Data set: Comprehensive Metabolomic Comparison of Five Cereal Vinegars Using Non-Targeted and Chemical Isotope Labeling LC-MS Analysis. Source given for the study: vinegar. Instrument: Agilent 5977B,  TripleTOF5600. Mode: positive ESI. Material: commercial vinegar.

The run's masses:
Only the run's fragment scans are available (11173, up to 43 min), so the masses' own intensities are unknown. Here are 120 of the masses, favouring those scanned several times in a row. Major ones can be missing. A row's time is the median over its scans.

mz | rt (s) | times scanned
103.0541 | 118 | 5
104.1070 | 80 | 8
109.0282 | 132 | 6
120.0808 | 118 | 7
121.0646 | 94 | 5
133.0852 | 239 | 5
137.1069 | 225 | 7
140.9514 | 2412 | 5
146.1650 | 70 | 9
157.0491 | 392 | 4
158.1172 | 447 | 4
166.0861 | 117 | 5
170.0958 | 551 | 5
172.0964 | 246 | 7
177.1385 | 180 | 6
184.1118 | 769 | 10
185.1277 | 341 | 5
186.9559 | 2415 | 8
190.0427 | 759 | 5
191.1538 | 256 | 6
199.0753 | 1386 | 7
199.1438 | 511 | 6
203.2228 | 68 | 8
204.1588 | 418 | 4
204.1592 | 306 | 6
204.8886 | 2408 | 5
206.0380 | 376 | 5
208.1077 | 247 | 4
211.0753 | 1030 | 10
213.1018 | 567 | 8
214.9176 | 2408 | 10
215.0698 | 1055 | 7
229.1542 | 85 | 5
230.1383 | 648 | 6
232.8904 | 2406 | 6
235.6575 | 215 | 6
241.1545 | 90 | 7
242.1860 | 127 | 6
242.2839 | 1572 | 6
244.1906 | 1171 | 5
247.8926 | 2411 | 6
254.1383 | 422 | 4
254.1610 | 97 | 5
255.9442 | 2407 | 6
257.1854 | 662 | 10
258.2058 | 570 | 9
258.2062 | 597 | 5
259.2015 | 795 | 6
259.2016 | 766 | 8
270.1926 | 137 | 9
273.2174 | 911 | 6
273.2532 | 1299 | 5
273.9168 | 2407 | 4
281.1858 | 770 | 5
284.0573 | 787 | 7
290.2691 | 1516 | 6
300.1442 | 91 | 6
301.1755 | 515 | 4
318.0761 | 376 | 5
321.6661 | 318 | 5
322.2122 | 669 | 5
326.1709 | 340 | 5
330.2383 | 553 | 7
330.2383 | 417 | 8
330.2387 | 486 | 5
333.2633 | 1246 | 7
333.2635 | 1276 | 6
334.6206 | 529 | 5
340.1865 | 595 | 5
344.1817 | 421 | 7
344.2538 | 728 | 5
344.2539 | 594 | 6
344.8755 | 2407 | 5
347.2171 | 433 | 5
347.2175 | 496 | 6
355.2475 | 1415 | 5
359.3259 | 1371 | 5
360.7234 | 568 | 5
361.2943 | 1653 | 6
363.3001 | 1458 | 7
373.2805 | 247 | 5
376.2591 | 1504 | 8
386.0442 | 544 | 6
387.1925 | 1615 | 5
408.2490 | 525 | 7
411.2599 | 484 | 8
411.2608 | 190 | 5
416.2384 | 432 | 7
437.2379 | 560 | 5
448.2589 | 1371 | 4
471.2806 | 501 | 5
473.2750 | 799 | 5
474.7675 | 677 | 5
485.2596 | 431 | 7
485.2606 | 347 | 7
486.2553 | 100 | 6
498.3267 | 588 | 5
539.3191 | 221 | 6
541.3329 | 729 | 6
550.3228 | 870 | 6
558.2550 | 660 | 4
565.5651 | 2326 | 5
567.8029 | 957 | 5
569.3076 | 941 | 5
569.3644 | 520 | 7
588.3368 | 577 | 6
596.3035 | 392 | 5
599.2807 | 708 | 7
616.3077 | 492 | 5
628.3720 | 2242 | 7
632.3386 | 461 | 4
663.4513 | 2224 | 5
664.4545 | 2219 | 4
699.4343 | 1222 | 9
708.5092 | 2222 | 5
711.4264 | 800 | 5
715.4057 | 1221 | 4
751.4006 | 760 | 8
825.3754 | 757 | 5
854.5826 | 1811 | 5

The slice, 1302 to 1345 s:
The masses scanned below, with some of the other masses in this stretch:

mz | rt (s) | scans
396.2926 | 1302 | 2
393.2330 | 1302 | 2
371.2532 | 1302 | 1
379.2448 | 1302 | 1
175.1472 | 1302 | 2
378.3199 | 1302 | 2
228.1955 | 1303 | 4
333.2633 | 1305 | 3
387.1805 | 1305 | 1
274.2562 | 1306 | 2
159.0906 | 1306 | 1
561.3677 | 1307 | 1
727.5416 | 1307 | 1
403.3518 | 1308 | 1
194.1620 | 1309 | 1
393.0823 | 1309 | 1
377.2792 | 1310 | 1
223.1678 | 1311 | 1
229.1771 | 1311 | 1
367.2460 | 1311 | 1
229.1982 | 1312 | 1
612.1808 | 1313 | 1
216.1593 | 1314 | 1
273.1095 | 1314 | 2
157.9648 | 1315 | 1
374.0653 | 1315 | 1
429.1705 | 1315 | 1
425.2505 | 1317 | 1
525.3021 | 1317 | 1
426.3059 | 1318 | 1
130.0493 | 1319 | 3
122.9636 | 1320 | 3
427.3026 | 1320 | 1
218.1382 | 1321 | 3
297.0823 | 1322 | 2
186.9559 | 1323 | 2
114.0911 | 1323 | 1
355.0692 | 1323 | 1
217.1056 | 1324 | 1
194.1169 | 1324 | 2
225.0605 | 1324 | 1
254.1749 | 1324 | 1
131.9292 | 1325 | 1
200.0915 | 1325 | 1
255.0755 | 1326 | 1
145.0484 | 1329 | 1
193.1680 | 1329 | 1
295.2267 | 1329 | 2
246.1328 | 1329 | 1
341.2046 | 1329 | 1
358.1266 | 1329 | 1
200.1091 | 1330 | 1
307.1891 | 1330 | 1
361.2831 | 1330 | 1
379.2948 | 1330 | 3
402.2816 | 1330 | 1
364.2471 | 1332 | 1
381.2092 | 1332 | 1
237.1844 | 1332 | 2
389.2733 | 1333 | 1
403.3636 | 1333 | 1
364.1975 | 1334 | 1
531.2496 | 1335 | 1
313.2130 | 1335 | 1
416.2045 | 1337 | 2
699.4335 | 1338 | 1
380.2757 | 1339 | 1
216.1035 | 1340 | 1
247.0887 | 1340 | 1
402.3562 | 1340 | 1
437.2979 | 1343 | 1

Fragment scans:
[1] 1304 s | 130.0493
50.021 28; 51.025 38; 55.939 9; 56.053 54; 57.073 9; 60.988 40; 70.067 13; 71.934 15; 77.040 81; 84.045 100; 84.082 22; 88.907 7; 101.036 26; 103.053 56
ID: Ion formula C5H8NO3+; adduct and structure open.

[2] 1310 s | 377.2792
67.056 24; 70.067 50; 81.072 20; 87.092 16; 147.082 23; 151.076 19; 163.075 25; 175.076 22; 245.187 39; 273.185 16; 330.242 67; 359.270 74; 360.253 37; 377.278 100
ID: Ion formula C22H37N2O3+; adduct and structure open. (p = 0.99).
Fragment ions: 377.278: C22H37N2O3+ precursor; 360.253: C22H34NO3+ (NH3 lost); 359.270: C22H35N2O2+ (H2O lost); 330.242: C21H32NO2+ (CH5NO lost); 273.185: C18H25O2+; 245.187: C12H25N2O3+; 175.076: C11H11O2+; 163.075: C10H11O2+; 151.076: C9H11O2+; 147.082: C10H11O+; 87.092: C4H11N2+

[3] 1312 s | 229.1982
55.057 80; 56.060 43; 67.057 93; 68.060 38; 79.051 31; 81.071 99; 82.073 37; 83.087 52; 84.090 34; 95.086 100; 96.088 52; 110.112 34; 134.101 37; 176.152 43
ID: No confident match or formula.

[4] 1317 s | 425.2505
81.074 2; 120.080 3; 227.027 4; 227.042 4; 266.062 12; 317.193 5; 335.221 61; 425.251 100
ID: Ion formula probably C21H38NaO7+. (p = 0.55).
Ranked candidates for C21H38O7 [M+Na]+: 17% CCC1OC(=O)C(OC)C(O)C(C)C(O)C(C)CC(C)C(=O)C(C)C(O)C1C; 10% Caperatic acid, CCCCCCCCCCCCCCC(C(=O)O)C(O)(CC(=O)OC)C(=O)O; 73% not listed
Fragment ions: 425.251: C21H38NaO7+ precursor; 317.193: C14H30NaO6+

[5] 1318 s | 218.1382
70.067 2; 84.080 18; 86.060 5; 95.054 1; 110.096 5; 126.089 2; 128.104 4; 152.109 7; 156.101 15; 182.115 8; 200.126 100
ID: Ion formula probably C10H20NO4+. Another ion of the same compound would help confirm this.

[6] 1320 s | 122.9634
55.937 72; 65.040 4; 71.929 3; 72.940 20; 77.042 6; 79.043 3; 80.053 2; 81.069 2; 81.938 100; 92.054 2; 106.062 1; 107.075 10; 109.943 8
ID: Reads as inorganic or metal-containing ion. (p = 0.80)

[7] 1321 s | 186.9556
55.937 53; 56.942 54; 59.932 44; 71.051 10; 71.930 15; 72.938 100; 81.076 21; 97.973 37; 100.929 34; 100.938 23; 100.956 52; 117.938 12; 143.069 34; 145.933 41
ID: Reads as inorganic or metal-containing ion. (p = 0.80)

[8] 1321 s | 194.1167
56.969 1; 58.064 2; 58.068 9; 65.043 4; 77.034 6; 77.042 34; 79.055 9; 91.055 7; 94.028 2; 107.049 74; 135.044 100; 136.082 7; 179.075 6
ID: Ion formula C11H16NO2+; adduct and structure open. (p = 1.00).
Fragment ions: 135.044: C8H7O2+ (C3H9N lost); 107.049: C7H7O+ (C4H9NO lost); 91.055: C7H7+; 79.055: C6H7+

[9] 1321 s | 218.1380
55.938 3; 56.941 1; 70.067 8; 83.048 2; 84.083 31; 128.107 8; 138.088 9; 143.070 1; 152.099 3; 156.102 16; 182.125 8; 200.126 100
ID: Ion formula probably C10H20NO4+. Another ion of the same compound would help confirm this.

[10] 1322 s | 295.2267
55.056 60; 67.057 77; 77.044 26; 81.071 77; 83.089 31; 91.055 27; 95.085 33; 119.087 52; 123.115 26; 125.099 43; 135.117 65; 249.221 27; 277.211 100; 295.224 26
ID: Ion formula C18H31O3+; adduct and structure open. Some main peaks are unassigned, so the spectrum may be mixed.

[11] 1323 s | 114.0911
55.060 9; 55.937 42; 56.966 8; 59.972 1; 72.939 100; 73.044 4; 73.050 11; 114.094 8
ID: Ion formula C6H12NO+; adduct and structure open. Another ion of the same compound would help confirm this. Some main peaks are unassigned, so the spectrum may be mixed.

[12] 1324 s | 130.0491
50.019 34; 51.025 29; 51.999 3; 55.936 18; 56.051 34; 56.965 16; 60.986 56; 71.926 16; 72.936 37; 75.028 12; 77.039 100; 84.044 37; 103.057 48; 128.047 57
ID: Ion formula C5H8NO3+; adduct and structure open. Some main peaks are unassigned, so the spectrum may be mixed.

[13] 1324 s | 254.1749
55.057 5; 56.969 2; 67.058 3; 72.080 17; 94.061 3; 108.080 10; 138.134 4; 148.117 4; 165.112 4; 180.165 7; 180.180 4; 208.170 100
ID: Precursor loses CH2O2 to 208.170. Candidate ion formulas, none certain: C14H24NO3+ 0.78. Top candidate: [M+H]+ of C14H23NO3. Assuming C14H24NO3+: fragments: 208.170 C13H22NO+, 108.080 C7H10N+.

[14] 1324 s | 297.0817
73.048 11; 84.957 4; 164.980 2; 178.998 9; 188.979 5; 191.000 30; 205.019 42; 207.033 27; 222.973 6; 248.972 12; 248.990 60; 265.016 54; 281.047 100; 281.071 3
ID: Reads as siloxane background ion. (p = 0.95)

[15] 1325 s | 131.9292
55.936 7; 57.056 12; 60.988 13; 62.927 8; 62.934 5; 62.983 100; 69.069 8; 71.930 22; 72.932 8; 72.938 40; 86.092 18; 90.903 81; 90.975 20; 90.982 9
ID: Reads as inorganic or metal-containing ion. (p = 0.80)

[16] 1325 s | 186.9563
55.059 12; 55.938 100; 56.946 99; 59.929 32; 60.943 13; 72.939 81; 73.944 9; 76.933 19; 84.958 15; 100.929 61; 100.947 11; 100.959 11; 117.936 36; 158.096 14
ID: Reads as inorganic or metal-containing ion. (p = 0.80)

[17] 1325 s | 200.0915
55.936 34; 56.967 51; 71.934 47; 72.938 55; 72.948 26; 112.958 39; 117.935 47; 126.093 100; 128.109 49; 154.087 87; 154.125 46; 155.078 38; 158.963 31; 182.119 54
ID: Ion formula probably C9H14NO4+. Some main peaks are unassigned, so the spectrum may be mixed.

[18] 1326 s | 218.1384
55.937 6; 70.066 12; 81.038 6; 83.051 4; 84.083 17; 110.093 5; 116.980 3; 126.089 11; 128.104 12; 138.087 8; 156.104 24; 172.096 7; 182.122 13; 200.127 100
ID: Ion formula probably C10H20NO4+. The call may need more than this one scan. (p = 0.80).
Fragment ions: 200.127: C10H18NO3+ (H2O lost); 70.066: C4H8N+

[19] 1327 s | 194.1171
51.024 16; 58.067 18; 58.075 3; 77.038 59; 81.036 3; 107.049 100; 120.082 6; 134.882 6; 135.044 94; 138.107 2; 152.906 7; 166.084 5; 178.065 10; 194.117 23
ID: Ion formula C11H16NO2+; adduct and structure open. (p = 1.00).
Fragment ions: 194.117: C11H16NO2+ precursor; 135.044: C8H7O2+ (C3H9N lost); 120.082: C8H10N+ (C3H6O2 lost); 107.049: C7H7O+ (C4H9NO lost); 77.038: C6H5+; 51.024: C4H3+

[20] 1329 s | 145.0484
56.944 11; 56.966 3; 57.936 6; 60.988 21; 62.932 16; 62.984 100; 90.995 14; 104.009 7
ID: Ion formula C6H9O4+; adduct and structure open. Some main peaks are unassigned, so the spectrum may be mixed.

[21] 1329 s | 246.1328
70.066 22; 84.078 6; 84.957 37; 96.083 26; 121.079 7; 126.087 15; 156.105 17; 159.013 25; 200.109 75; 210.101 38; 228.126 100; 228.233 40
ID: Ion formula probably C11H20NO5+. The call may need more than this one scan.

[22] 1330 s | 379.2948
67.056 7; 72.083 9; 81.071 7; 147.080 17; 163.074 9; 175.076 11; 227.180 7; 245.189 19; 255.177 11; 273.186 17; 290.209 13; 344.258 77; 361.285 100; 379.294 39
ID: Likely formula C22H38N2O3 ([M+H]+, ion C22H39N2O3+). (p = 0.89).
Fragment ions: 379.294: C22H39N2O3+ precursor; 361.285: C22H37N2O2+ (H2O lost); 344.258: C22H34NO2+ (H2O + NH3 lost); 245.189: C17H25O+; 175.076: C11H11O2+; 163.074: C10H11O2+; 147.080: C10H11O+; 81.071: C6H9+

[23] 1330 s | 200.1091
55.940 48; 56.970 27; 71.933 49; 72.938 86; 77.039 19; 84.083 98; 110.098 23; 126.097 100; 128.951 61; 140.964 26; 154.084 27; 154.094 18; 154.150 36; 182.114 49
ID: Ion formula probably C10H18NOS+. Some main peaks are unassigned, so the spectrum may be mixed.

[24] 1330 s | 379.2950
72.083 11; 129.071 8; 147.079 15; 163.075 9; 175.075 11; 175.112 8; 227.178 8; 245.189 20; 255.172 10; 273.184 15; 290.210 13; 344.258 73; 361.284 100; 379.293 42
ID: Likely formula C22H38N2O3 ([M+H]+, ion C22H39N2O3+). (p = 0.89).
Fragment ions: 379.293: C22H39N2O3+ precursor; 361.284: C22H37N2O2+ (H2O lost); 344.258: C22H34NO2+ (H2O + NH3 lost); 290.210: C18H28NO2+ (C4H11NO lost); 255.172: C13H23N2O3+; 245.189: C17H25O+; 175.112: C12H15O+; 175.075: C11H11O2+; 163.075: C10H11O2+; 129.071: C10H9+

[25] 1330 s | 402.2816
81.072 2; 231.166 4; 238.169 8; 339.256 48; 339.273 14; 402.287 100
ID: Candidate ion formulas, none certain: C25H40NOS+ 0.09.

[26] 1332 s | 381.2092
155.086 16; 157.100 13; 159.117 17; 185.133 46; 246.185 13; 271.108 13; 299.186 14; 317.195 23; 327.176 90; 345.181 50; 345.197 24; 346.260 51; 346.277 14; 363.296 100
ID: Precursor loses CH2O2 + H2O to 317.195. Fragments with one fitting formula: 159.117 C12H15+, 155.086 C12H11+.

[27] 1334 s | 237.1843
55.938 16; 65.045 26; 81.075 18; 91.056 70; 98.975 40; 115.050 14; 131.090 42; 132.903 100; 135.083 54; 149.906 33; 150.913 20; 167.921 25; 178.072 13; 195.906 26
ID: Ion formula probably C15H25O2+. Some main peaks are unassigned, so the spectrum may be mixed.

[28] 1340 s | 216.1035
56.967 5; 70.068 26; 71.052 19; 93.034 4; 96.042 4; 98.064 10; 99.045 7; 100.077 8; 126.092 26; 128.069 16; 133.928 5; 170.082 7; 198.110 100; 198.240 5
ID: Unknown.

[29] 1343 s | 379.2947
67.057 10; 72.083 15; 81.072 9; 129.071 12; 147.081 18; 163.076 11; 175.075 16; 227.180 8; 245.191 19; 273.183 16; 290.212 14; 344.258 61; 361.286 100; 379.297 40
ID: Likely formula C22H38N2O3 ([M+H]+, ion C22H39N2O3+). (p = 0.88).
Fragment ions: 379.297: C22H39N2O3+ precursor; 361.286: C22H37N2O2+ (H2O lost); 344.258: C22H34NO2+ (H2O + NH3 lost); 290.212: C18H28NO2+ (C4H11NO lost); 245.191: C17H25O+; 175.075: C11H11O2+; 163.076: C10H11O2+; 147.081: C10H11O+; 129.071: C10H9+

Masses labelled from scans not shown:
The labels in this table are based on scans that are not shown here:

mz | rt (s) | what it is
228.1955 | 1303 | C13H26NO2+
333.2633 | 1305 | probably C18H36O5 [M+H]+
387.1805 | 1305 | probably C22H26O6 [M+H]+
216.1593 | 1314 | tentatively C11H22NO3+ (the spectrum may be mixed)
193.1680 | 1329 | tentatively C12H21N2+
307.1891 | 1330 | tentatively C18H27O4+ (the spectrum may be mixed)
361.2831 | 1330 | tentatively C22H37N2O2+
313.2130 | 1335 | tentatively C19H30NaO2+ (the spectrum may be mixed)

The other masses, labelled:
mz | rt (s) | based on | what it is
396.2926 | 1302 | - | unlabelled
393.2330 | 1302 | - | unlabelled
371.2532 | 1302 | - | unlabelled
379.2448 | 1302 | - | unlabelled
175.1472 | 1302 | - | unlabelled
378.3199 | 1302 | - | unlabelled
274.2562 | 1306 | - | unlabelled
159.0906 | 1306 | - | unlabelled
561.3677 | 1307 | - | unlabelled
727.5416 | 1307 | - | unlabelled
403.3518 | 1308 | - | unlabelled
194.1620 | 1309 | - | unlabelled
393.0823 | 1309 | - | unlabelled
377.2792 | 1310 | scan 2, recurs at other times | C22H37N2O3+ (perhaps background, or a peak's tail)
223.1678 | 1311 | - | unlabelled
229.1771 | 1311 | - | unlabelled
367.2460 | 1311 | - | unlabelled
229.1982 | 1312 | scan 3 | unlabelled
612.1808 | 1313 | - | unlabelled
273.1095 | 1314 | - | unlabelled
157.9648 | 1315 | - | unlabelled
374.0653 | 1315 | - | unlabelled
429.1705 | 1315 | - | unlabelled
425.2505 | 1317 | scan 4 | tentatively C21H38NaO7+
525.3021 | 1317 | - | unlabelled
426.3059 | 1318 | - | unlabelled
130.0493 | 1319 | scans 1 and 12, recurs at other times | probably C5H8NO3+ (perhaps background, or a peak's tail)
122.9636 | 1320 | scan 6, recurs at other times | probably an inorganic or metal-containing ion (perhaps background, or a peak's tail)
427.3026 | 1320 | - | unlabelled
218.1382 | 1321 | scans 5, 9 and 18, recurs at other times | tentatively C10H20NO4+ (perhaps background, or a peak's tail)
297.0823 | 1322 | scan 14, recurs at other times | probably a siloxane background ion (perhaps background, or a peak's tail)
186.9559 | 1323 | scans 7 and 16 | probably an inorganic or metal-containing ion
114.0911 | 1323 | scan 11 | probably C6H12NO+ (the spectrum may be mixed)
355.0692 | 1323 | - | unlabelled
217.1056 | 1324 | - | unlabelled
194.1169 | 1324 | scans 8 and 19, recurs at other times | C11H16NO2+ (perhaps background, or a peak's tail)
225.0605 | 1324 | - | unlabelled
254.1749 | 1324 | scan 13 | unlabelled
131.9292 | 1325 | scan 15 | probably an inorganic or metal-containing ion
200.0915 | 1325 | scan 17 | tentatively C9H14NO4+ (the spectrum may be mixed)
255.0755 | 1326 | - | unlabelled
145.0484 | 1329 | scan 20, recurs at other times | probably C6H9O4+ (the spectrum may be mixed) (perhaps background, or a peak's tail)
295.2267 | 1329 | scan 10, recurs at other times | probably C18H31O3+ (the spectrum may be mixed) (perhaps background, or a peak's tail)
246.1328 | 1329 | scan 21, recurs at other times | tentatively C11H20NO5+ (perhaps background, or a peak's tail)
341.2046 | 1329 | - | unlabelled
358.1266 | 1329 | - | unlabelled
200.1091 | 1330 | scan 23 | tentatively C10H18NOS+ (the spectrum may be mixed)
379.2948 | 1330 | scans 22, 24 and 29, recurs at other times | probably C22H38N2O3 [M+H]+ (perhaps background, or a peak's tail)
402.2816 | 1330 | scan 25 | unlabelled
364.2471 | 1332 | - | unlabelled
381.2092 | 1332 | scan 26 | unlabelled
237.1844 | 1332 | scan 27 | tentatively C15H25O2+ (the spectrum may be mixed)
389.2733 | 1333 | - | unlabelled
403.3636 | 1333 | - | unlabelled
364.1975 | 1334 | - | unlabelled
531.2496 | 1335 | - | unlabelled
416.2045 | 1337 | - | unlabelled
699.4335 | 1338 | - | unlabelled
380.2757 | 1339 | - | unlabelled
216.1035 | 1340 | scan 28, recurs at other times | unlabelled (perhaps background, or a peak's tail)
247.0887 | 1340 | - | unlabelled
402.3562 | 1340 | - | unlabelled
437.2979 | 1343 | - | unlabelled